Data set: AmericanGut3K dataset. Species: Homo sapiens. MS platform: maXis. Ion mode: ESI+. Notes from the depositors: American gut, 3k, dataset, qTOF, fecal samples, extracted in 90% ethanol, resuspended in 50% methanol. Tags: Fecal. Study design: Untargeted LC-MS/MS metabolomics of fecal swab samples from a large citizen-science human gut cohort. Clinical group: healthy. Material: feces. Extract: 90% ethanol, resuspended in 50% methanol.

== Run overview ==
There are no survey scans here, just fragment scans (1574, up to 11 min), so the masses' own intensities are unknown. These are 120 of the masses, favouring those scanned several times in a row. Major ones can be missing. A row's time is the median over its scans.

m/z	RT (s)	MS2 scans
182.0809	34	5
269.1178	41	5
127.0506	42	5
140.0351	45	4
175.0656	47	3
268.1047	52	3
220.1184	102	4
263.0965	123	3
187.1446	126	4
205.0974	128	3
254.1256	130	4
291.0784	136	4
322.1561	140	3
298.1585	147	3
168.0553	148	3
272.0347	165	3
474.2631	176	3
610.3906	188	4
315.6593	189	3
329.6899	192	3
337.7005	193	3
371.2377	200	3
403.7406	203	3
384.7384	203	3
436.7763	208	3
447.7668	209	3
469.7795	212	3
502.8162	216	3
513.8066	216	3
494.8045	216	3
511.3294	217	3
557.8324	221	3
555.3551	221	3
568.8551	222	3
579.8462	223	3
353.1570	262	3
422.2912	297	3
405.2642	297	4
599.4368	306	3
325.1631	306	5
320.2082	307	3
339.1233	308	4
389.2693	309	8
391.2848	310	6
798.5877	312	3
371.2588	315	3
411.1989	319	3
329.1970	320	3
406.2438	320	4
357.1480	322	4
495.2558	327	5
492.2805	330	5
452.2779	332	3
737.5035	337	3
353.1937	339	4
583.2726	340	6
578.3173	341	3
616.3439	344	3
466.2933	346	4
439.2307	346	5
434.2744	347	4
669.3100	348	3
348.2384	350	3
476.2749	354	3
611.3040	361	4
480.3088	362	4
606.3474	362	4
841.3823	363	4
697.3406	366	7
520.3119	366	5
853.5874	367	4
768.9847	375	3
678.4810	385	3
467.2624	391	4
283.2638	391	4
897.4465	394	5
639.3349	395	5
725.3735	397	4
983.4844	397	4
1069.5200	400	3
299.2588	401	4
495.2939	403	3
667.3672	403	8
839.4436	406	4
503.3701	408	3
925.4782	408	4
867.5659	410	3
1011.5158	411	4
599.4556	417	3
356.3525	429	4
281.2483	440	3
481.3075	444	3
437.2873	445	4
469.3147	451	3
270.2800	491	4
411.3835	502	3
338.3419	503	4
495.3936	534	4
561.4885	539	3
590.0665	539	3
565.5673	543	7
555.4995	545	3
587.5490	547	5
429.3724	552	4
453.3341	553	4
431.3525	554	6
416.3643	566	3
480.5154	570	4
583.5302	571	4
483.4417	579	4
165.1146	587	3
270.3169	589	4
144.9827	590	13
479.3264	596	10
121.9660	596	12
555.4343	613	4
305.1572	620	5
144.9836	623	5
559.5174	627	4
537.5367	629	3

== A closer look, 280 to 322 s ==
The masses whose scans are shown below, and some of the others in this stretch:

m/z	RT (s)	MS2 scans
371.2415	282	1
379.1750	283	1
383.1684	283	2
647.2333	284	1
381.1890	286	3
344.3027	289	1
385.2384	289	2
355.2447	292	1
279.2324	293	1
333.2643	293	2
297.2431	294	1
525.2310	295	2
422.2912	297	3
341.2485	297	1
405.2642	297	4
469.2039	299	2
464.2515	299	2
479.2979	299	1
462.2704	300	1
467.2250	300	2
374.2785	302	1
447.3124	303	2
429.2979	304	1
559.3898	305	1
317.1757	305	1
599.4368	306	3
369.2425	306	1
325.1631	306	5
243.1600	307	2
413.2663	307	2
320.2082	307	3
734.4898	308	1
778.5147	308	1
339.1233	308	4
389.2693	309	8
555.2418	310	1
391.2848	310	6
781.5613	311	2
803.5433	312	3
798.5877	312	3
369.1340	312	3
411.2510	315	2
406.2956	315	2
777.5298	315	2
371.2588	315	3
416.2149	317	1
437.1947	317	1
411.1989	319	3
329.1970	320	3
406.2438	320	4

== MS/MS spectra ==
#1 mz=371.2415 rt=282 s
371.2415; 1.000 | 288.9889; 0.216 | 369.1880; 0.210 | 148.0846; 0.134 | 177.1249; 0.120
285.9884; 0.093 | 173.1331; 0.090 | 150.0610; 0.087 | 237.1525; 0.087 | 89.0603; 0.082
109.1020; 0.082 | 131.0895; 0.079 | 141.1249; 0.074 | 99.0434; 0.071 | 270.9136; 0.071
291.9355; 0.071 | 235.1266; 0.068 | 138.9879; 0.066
Small ions: 173.1331 C13H17+, 109.1020 C8H13+, 89.0603 C4H9O2+. Possible markers: 89.0603 (polyethylene glycol unit). No formula scored well. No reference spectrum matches.

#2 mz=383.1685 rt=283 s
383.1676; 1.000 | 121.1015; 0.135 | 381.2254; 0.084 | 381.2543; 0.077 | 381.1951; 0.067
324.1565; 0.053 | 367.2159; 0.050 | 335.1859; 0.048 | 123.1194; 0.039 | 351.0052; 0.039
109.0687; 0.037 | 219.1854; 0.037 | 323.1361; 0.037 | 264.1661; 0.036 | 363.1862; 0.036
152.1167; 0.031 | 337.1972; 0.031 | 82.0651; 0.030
Ion formula probably C17H28NaO8+. A better scan would help confirm this.

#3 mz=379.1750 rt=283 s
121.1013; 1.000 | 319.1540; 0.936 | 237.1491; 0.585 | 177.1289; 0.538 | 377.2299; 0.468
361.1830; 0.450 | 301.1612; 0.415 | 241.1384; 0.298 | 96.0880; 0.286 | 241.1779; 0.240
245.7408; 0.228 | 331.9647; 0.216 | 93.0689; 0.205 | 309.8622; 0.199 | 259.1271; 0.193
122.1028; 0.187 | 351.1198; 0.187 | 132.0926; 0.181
Mass differences fit C2H4O2 to 319.1540. Small ions: 121.1013 C9H13+, 93.0689 C7H9+. No formula scored well. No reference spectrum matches.

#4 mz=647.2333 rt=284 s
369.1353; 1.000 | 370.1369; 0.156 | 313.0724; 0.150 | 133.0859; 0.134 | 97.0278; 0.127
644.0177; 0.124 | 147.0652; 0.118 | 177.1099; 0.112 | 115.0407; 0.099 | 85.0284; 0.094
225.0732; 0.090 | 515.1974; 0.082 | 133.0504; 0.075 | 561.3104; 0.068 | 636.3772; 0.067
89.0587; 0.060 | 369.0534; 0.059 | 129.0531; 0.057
Small ions: 89.0587 C4H9O2+, 85.0284 C4H5O2+. No formula scored well. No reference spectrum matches.

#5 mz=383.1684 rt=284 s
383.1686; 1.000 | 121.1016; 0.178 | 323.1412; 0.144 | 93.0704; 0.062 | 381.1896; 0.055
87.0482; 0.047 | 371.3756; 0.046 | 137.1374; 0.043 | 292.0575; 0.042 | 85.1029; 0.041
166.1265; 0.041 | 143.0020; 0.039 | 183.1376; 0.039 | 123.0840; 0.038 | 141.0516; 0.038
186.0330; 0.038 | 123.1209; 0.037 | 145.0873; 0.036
Small ions: 121.1016 C9H13+, 93.0704 C7H9+. No formula scored well. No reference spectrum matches.

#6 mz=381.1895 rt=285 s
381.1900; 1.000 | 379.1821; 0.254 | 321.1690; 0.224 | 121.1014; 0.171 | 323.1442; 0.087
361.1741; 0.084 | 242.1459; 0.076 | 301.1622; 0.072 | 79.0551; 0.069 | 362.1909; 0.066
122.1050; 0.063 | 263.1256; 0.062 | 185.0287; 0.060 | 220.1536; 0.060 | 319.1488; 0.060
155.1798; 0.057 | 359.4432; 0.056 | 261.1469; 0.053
Ion formula probably C18H30NaO7+. A better scan would help confirm this.

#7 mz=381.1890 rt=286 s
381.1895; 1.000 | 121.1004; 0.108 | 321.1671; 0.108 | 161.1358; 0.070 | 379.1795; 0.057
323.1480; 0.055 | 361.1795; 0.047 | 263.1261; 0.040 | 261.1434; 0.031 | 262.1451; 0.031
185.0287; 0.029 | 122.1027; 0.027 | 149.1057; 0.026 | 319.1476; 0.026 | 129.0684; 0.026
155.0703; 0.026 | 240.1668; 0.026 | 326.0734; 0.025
Ion formula probably C18H30NaO7+. A better scan would help confirm this.

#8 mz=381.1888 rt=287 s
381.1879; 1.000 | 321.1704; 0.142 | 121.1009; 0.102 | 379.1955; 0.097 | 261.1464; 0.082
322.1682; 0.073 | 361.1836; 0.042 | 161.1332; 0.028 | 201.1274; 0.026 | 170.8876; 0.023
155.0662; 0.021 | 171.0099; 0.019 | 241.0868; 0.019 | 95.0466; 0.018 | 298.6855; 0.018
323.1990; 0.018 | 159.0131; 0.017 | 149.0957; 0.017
Ion formula C18H30NaO7+; adduct and structure open. A better scan would help confirm this.

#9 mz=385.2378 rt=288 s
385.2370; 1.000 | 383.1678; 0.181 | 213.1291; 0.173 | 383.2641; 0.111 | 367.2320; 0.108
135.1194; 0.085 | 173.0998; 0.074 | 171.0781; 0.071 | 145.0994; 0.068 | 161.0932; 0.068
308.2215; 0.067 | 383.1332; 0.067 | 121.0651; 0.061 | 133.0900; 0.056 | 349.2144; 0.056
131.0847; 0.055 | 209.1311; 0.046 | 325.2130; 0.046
Ion formula probably C24H33O4+.

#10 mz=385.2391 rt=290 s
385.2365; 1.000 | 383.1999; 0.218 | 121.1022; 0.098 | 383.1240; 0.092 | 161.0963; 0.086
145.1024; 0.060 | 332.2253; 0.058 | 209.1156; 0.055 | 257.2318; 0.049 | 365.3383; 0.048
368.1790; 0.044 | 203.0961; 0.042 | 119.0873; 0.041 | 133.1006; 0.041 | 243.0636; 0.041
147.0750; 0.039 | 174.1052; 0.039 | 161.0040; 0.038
Ion formula C24H33O4+; adduct and structure open. A better scan would help confirm this.

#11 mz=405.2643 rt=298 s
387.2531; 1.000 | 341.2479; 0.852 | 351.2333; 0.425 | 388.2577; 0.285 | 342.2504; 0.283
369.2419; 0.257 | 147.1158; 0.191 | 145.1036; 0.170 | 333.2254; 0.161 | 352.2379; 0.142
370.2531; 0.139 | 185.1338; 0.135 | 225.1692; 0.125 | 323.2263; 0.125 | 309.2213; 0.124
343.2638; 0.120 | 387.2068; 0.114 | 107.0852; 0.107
Ion formula C24H37O5+; adduct and structure open. Confidence 0.97. Class: Steroids and steroid derivatives.
Assigned peaks:
- 107.0852: C8H11+
- 147.1158: C11H15+
- 309.2213: C22H29O+
- 341.2479: C23H33O2+
- 343.2638: C23H35O2+
- 351.2333: C24H31O2+
- 369.2419: C24H33O3+
- 387.2531: C24H35O4+

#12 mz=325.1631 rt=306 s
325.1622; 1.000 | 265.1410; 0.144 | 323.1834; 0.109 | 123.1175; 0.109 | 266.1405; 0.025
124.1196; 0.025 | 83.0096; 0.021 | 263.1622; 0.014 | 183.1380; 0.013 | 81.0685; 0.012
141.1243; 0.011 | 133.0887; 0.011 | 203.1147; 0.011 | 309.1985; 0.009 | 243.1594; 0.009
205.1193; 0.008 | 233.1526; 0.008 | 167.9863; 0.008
Likely formula C15H26O6 ([M+Na]+, ion C15H26NaO6+). Confidence 0.96.
Assigned peaks:
- 83.0096: C2H4NaO2+
- 123.1175: C9H15+
- 183.1380: C11H19O2+
- 205.1193: C11H18NaO2+
- 233.1526: C15H21O2+
- 243.1594: C13H23O4+
- 263.1622: C14H24NaO3+
- 265.1410: C13H22NaO4+
- 325.1622: C15H26NaO6+ (precursor)
Structure candidates for C15H26O6 [M+Na]+, most likely first:
- 2,2-bis(acetyloxymethyl)heptyl acetate, CCCCCC(COC(C)=O)(COC(C)=O)COC(C)=O, p=0.08
- (3,6-diacetyloxy-2,4-dimethylheptyl) acetate, CC(=O)OCC(C)C(OC(C)=O)C(C)CC(C)OC(C)=O, p=0.08
- something else, p=0.84

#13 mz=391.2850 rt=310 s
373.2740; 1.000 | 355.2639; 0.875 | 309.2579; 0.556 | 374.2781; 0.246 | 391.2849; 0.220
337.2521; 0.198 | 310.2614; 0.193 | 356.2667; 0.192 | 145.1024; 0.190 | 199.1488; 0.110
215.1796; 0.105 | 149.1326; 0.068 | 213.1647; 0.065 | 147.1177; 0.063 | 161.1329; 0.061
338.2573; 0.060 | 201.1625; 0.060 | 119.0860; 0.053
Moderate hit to 12-Ketolithocholic acid, CC(CCC(=O)O)C1CCC2C3CCC4CC(O)CCC4(C)C3CC(=O)C12C; C24H38O4 as [M+H]+. The formula is firmer than the structure. Compound class: Steroids and steroid derivatives.
Assigned peaks:
- 149.1326: C11H17+
- 161.1329: C12H17+
- 199.1488: C15H19+
- 201.1625: C15H21+
- 215.1796: C16H23+
- 309.2579: C23H33+
- 337.2521: C24H33O+
- 355.2639: C24H35O2+
- 373.2740: C24H37O3+
- 391.2849: C24H39O4+ (precursor)

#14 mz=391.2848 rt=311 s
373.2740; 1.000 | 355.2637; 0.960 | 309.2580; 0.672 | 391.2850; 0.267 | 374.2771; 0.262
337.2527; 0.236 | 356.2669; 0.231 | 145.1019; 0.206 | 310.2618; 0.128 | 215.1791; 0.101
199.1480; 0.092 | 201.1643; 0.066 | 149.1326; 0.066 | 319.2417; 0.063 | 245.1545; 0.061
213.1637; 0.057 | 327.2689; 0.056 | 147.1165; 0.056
Putatively 12-Ketolithocholic acid (C24H38O4, [M+H]+): CC(CCC(=O)O)C1CCC2C3CCC4CC(O)CCC4(C)C3CC(=O)C12C. (Steroids and steroid derivatives).
Assigned peaks:
- 145.1019: C11H13+
- 149.1326: C11H17+
- 199.1480: C15H19+
- 201.1643: C15H21+
- 213.1637: C16H21+
- 215.1791: C16H23+
- 245.1545: C16H21O2+
- 309.2580: C23H33+
- 319.2417: C24H31+
- 327.2689: C23H35O+
- 337.2527: C24H33O+
- 355.2637: C24H35O2+
- 373.2740: C24H37O3+
- 391.2850: C24H39O4+ (precursor)

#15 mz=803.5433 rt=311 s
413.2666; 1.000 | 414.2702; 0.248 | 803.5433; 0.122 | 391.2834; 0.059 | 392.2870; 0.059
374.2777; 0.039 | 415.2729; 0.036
Elutes with scan 14, and the two masses fit one molecule, C24H38O4, as [M+H]+ there and [2M+Na]+ here. The ion is then C48H76NaO8+.

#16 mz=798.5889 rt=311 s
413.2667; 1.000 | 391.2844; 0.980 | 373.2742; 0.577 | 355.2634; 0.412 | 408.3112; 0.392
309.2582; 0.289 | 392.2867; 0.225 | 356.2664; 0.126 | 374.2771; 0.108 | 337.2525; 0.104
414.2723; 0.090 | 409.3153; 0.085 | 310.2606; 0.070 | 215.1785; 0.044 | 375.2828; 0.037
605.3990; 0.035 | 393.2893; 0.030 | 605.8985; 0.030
Appears at about the same time as scan 14, and together they fit one molecule, C24H38O4, as [M+H]+ there and [2M+NH4]+ here. That would make the ion C48H80NO8+.
Assigned peaks:
- 215.1785: C16H23+
- 309.2582: C23H33+
- 337.2525: C24H33O+
- 355.2634: C24H35O2+
- 373.2742: C24H37O3+
- 391.2844: C24H39O4+
- 408.3112: C24H42NO4+
- 413.2667: C26H37O4+

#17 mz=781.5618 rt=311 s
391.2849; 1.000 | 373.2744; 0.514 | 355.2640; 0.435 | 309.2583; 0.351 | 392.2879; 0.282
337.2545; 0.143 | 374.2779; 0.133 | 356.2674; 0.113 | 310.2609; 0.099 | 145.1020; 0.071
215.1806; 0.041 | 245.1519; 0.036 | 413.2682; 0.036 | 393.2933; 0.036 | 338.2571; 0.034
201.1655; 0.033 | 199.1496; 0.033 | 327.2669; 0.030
Appears at about the same time as scan 14, and together they fit one molecule, C24H38O4, as [M+H]+ there and [2M+H]+ here. The ion is then C48H77O8+.
Assigned peaks:
- 309.2583: C23H33+
- 355.2640: C24H35O2+
- 373.2744: C24H37O3+
- 391.2849: C24H39O4+

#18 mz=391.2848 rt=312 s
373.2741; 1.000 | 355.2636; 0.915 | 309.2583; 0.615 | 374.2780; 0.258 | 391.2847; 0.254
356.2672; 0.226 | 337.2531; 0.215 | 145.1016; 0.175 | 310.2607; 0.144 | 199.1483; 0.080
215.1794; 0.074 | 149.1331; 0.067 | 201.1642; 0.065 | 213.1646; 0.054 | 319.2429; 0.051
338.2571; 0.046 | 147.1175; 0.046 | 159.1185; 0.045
[M+H]+ of 12-Ketolithocholic acid (C24H38O4); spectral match. C(CC(=O)O)C(C)C1CCC2C3CCC4CC(O)CCC4(C)C3CC(=O)C12C. (Lipids and lipid-like molecules / Steroids and steroid derivatives).
Assigned peaks:
- 145.1016: C11H13+
- 149.1331: C11H17+
- 199.1483: C15H19+
- 201.1642: C15H21+
- 213.1646: C16H21+
- 215.1794: C16H23+
- 309.2583: C23H33+
- 319.2429: C24H31+
- 337.2531: C24H33O+
- 355.2636: C24H35O2+
- 373.2741: C24H37O3+
- 391.2847: C24H39O4+ (precursor)

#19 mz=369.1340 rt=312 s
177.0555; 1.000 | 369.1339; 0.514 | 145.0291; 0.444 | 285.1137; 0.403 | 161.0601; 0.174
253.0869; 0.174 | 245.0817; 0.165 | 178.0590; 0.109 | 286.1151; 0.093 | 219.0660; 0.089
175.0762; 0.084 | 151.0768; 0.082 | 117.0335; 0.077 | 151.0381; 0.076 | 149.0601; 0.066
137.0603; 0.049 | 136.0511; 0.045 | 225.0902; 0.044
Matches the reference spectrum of curcumin. Formula C21H20O6, ion [M+H]+, structure O(C)c1cc(C=CC(=O)CC(=O)C=Cc2ccc(O)c(OC)c2)ccc1O. Could also be COc1cc(C=CC(=O)C=C(O)C=Cc2ccc(O)c(OC)c2)ccc1O. Belongs to Diarylheptanoids.
Assigned peaks:
- 117.0335: C8H5O+
- 137.0603: C8H9O2+
- 145.0291: C9H5O2+
- 149.0601: C9H9O2+
- 151.0381: C8H7O3+
- 161.0601: C10H9O2+
- 219.0660: C12H11O4+
- 225.0902: C15H13O2+
- 245.0817: C14H13O4+
- 253.0869: C16H13O3+
- 369.1339: C21H21O6+ (precursor)

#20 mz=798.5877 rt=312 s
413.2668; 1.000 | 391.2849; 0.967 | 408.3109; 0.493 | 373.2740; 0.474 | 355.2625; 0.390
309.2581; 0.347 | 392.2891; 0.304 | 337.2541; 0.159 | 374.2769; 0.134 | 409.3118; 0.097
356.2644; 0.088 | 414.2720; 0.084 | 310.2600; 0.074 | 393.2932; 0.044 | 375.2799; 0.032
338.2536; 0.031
Elutes with scan 14, and the two masses fit one molecule, C24H38O4, as [M+H]+ there and [2M+NH4]+ here. That would make the ion C48H80NO8+.
Assigned peaks:
- 309.2581: C23H33+
- 337.2541: C24H33O+
- 355.2625: C24H35O2+
- 373.2740: C24H37O3+
- 391.2849: C24H39O4+
- 408.3109: C24H42NO4+
- 413.2668: C26H37O4+

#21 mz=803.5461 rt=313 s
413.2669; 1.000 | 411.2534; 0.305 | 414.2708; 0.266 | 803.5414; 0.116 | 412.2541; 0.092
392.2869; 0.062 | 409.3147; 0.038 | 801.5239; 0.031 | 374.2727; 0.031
Appears at about the same time as scan 14, and the two masses fit one molecule, C24H38O4, as [M+H]+ there and [2M+Na]+ here. The ion is then C48H76NaO8+.
Assigned peaks:
- 411.2534: C26H35O4+
- 803.5414: C48H76NaO8+ (precursor)

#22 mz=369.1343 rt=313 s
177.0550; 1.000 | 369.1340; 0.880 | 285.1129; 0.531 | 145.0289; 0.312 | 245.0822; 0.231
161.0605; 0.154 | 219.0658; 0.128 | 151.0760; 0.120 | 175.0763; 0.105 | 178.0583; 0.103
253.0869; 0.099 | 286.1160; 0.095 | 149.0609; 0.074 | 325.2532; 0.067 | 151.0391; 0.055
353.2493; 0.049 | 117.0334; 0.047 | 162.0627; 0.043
curcumin, C21H20O6, [M+H]+, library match (level 2). SMILES COc1cc(C=CC(=O)CC(=O)C=Cc2ccc(O)c(OC)c2)ccc1O Ambiguous: COc1cc(C=CC(=O)C=C(O)C=Cc2ccc(O)c(OC)c2)ccc1O fits too. Class: Phenylpropanoids and polyketides / Diarylheptanoids.
Assigned peaks:
- 117.0334: C8H5O+
- 145.0289: C9H5O2+
- 151.0391: C8H7O3+
- 151.0760: C9H11O2+
- 177.0550: C10H9O3+
- 219.0658: C12H11O4+
- 253.0869: C16H13O3+
- 285.1129: C17H17O4+
- 369.1340: C21H21O6+ (precursor)

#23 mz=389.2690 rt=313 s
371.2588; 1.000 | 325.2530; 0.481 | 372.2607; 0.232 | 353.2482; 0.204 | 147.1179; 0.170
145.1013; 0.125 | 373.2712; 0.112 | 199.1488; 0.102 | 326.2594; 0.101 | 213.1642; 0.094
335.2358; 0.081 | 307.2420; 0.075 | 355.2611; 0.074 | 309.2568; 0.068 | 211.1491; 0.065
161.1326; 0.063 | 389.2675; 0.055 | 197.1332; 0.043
Ion formula C24H37O4+; adduct and structure open. Confidence 1.00. Class: Steroids and steroid derivatives.
Assigned peaks:
- 145.1013: C11H13+
- 161.1326: C12H17+
- 197.1332: C15H17+
- 199.1488: C15H19+
- 213.1642: C16H21+
- 307.2420: C23H31+
- 309.2568: C23H33+
- 325.2530: C23H33O+
- 326.2594: C23H34O+•
- 335.2358: C24H31O+
- 353.2482: C24H33O2+
- 371.2588: C24H35O3+
- 389.2675: C24H37O4+ (precursor)

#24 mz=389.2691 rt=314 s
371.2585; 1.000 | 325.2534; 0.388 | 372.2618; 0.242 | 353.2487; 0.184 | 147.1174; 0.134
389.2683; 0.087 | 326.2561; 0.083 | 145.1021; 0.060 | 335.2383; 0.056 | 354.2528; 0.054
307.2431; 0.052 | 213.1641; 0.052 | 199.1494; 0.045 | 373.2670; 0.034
Ion formula C24H37O4+; adduct and structure open. Confidence 1.00. Class: Steroids and steroid derivatives.
Assigned peaks:
- 147.1174: C11H15+
- 213.1641: C16H21+
- 307.2431: C23H31+
- 325.2534: C23H33O+
- 335.2383: C24H31O+
- 353.2487: C24H33O2+
- 371.2585: C24H35O3+
- 389.2683: C24H37O4+ (precursor)

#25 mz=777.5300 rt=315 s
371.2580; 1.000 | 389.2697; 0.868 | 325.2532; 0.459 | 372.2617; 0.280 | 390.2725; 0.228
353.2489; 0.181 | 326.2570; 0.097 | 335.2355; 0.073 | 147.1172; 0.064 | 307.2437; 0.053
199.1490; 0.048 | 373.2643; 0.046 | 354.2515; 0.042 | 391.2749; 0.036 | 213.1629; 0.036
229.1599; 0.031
Ion formula C48H73O8+; adduct and structure open. Confidence 1.00. Class: Steroids and steroid derivatives.
Assigned peaks:
- 147.1172: C11H15+
- 325.2532: C23H33O+
- 335.2355: C24H31O+
- 353.2489: C24H33O2+
- 371.2580: C24H35O3+
- 389.2697: C24H37O4+

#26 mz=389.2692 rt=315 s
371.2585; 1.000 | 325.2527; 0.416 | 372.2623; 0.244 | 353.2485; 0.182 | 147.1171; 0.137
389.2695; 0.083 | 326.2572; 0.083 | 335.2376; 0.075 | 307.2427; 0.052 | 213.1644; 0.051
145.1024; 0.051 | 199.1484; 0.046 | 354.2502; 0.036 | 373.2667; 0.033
Ion formula C24H37O4+; adduct and structure open. Confidence 1.00. Class: Steroids and steroid derivatives.
Assigned peaks:
- 147.1171: C11H15+
- 199.1484: C15H19+
- 213.1644: C16H21+
- 307.2427: C23H31+
- 325.2527: C23H33O+
- 335.2376: C24H31O+
- 353.2485: C24H33O2+
- 371.2585: C24H35O3+
- 389.2695: C24H37O4+ (precursor)

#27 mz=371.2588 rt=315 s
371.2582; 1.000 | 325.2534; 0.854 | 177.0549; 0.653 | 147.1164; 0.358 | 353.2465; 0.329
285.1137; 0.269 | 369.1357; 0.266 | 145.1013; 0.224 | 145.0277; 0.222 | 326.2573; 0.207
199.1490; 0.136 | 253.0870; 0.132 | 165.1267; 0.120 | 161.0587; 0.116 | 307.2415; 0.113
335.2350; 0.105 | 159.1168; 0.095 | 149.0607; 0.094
Ion formula C24H35O3+; adduct and structure open. Confidence 0.98. Class: Steroids and steroid derivatives. Possibly formed in the source.
Assigned peaks:
- 145.0277: C9H5O2+
- 145.1013: C11H13+
- 147.1164: C11H15+
- 159.1168: C12H15+
- 161.0587: C10H9O2+
- 165.1267: C11H17O+
- 177.0549: C10H9O3+
- 199.1490: C15H19+
- 307.2415: C23H31+
- 325.2534: C23H33O+
- 335.2350: C24H31O+
- 353.2465: C24H33O2+
- 371.2582: C24H35O3+ (precursor)

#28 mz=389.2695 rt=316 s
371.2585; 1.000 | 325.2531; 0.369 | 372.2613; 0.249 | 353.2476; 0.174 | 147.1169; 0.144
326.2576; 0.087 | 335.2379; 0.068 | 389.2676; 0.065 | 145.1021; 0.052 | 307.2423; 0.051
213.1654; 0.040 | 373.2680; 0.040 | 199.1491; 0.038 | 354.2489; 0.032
Ion formula C24H37O4+; adduct and structure open. Confidence 1.00. Class: Steroids and steroid derivatives.
Assigned peaks:
- 147.1169: C11H15+
- 307.2423: C23H31+
- 325.2531: C23H33O+
- 335.2379: C24H31O+
- 353.2476: C24H33O2+
- 371.2585: C24H35O3+
- 389.2676: C24H37O4+ (precursor)

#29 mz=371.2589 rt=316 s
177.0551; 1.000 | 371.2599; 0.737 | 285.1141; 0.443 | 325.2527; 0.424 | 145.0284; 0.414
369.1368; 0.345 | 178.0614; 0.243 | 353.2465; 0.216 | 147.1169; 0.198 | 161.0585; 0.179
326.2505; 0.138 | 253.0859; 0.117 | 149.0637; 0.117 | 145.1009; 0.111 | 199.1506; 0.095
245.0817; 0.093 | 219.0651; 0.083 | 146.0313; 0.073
Ion formula C24H35O3+; adduct and structure open. Confidence 0.98. Class: Steroids and steroid derivatives. Possibly formed in the source.
Assigned peaks:
- 145.0284: C9H5O2+
- 145.1009: C11H13+
- 147.1169: C11H15+
- 161.0585: C10H9O2+
- 177.0551: C10H9O3+
- 325.2527: C23H33O+
- 353.2465: C24H33O2+
- 371.2599: C24H35O3+ (precursor)

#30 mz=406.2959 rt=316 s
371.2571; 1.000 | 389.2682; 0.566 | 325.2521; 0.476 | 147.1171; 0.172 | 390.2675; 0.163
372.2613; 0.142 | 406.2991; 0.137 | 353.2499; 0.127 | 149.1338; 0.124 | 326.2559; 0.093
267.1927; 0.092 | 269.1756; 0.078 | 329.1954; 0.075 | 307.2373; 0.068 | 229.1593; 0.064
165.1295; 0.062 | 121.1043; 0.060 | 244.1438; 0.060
Likely formula C24H36O4 ([M+NH4]+, ion C24H40NO4+). Confidence 0.94. Class: Steroids and steroid derivatives.
Assigned peaks:
- 147.1171: C11H15+
- 229.1593: C16H21O+
- 269.1756: C15H25O4+
- 325.2521: C23H33O+
- 371.2571: C24H35O3+
- 389.2682: C24H37O4+
- 406.2991: C24H40NO4+ (precursor)
Structure candidates for C24H36O4 [M+NH4]+, most likely first:
- 3,12-Diketocholanic acid, CC(CCC(=O)O)C1CCC2C3CCC4CC(=O)CCC4(C)C3CC(=O)C12C, p=0.40
- 3,7-Diketocholanic acid, CC(CCC(=O)O)C1CCC2C3C(=O)CC4CC(=O)CCC4(C)C3CCC12C, p=0.03
- something else, p=0.57

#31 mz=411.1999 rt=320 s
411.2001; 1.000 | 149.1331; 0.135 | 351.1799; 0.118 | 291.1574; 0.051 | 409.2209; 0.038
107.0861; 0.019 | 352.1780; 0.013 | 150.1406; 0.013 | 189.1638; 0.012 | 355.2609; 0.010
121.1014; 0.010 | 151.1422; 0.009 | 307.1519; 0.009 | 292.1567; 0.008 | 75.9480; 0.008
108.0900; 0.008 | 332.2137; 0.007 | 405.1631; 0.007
Likely formula C19H32O8 ([M+Na]+, ion C19H32NaO8+). Confidence 0.95. Class: Carboxylic acids and derivatives.
Assigned peaks:
- 107.0861: C8H11+
- 121.1014: C9H13+
- 149.1331: C11H17+
- 189.1638: C14H21+
- 351.1799: C19H27O6+
- 411.2001: C19H32NaO8+ (precursor)

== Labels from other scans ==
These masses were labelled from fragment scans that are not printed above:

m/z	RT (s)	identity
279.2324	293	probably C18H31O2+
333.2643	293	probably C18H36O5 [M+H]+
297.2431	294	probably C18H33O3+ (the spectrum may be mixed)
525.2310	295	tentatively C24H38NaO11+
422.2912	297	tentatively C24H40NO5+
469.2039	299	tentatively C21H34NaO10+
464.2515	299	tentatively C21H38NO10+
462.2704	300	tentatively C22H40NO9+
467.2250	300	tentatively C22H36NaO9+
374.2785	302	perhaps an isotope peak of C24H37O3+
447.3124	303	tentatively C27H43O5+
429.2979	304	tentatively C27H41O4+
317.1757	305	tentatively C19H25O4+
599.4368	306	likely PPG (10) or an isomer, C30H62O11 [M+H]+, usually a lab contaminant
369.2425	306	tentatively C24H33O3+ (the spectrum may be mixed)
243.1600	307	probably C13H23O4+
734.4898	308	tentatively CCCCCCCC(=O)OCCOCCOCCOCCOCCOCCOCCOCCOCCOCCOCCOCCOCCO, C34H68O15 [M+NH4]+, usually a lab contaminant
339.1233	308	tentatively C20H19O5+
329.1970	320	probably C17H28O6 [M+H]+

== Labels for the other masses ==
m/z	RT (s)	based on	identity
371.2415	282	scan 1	unknown
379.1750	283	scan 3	unknown
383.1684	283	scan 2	tentatively C17H28NaO8+
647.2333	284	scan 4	unknown
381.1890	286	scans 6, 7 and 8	tentatively C18H30NaO7+
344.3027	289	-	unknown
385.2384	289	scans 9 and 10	tentatively C24H33O4+
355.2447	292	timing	probably [M+Na]+ of the molecule that gives 333.2643 (C18H36O5)
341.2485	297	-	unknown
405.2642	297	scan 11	C24H37O5+
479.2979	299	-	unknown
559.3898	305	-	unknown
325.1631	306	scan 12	probably C15H26O6 [M+Na]+
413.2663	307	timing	probably [M+Na]+ of the molecule that gives 391.2848 (putatively 12-Ketolithocholic acid)
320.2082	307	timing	probably [M+NH4]+ of the molecule that gives 325.1631 (C15H26O6)
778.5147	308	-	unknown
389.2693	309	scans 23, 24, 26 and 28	C24H37O4+
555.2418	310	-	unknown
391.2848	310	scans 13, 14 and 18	putatively 12-Ketolithocholic acid, C24H38O4 [M+H]+
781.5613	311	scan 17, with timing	probably [2M+H]+ of the molecule that gives 391.2848 (putatively 12-Ketolithocholic acid)
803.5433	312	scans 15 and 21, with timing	probably [2M+Na]+ of the molecule that gives 391.2848 (putatively 12-Ketolithocholic acid)
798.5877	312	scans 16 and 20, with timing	probably [2M+NH4]+ of the molecule that gives 391.2848 (putatively 12-Ketolithocholic acid)
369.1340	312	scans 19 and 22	putatively curcumin or an isomer, C21H20O6 [M+H]+
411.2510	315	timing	probably [M+Na]+ of the molecule that gives 406.2956 (C24H36O4)
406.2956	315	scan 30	probably C24H36O4 [M+NH4]+
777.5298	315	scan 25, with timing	probably [2M+H]+ of the molecule that gives 406.2956 (C24H36O4)
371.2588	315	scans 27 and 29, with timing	probably [M+H-H2O]+ of the molecule that gives 406.2956 (C24H36O4)
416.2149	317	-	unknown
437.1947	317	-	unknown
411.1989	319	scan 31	probably C19H32O8 [M+Na]+
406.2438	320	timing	probably [M+NH4]+ of the molecule that gives 411.1989 (C19H32O8)

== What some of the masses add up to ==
- At 293 s, 2 masses probably come from one molecule, C18H36O5: 333.2643 [M+H]+ and 355.2447 [M+Na]+.
- At 306 s, 2 masses probably come from one molecule, C15H26O6: 325.1631 [M+Na]+ and 320.2082 [M+NH4]+.
- At 310 s, 5 masses probably come from one molecule, putatively 12-Ketolithocholic acid (C24H38O4): 391.2848 [M+H]+, 413.2663 [M+Na]+, 781.5613 [2M+H]+, 803.5433 [2M+Na]+ and 798.5877 [2M+NH4]+.
- At 315 s, 4 masses probably come from one molecule, C24H36O4: 406.2956 [M+NH4]+, 411.2510 [M+Na]+, 371.2588 [M+H-H2O]+ and 777.5298 [2M+H]+.
- At 319 s, 2 masses probably come from one molecule, C19H32O8: 411.1989 [M+Na]+ and 406.2438 [M+NH4]+.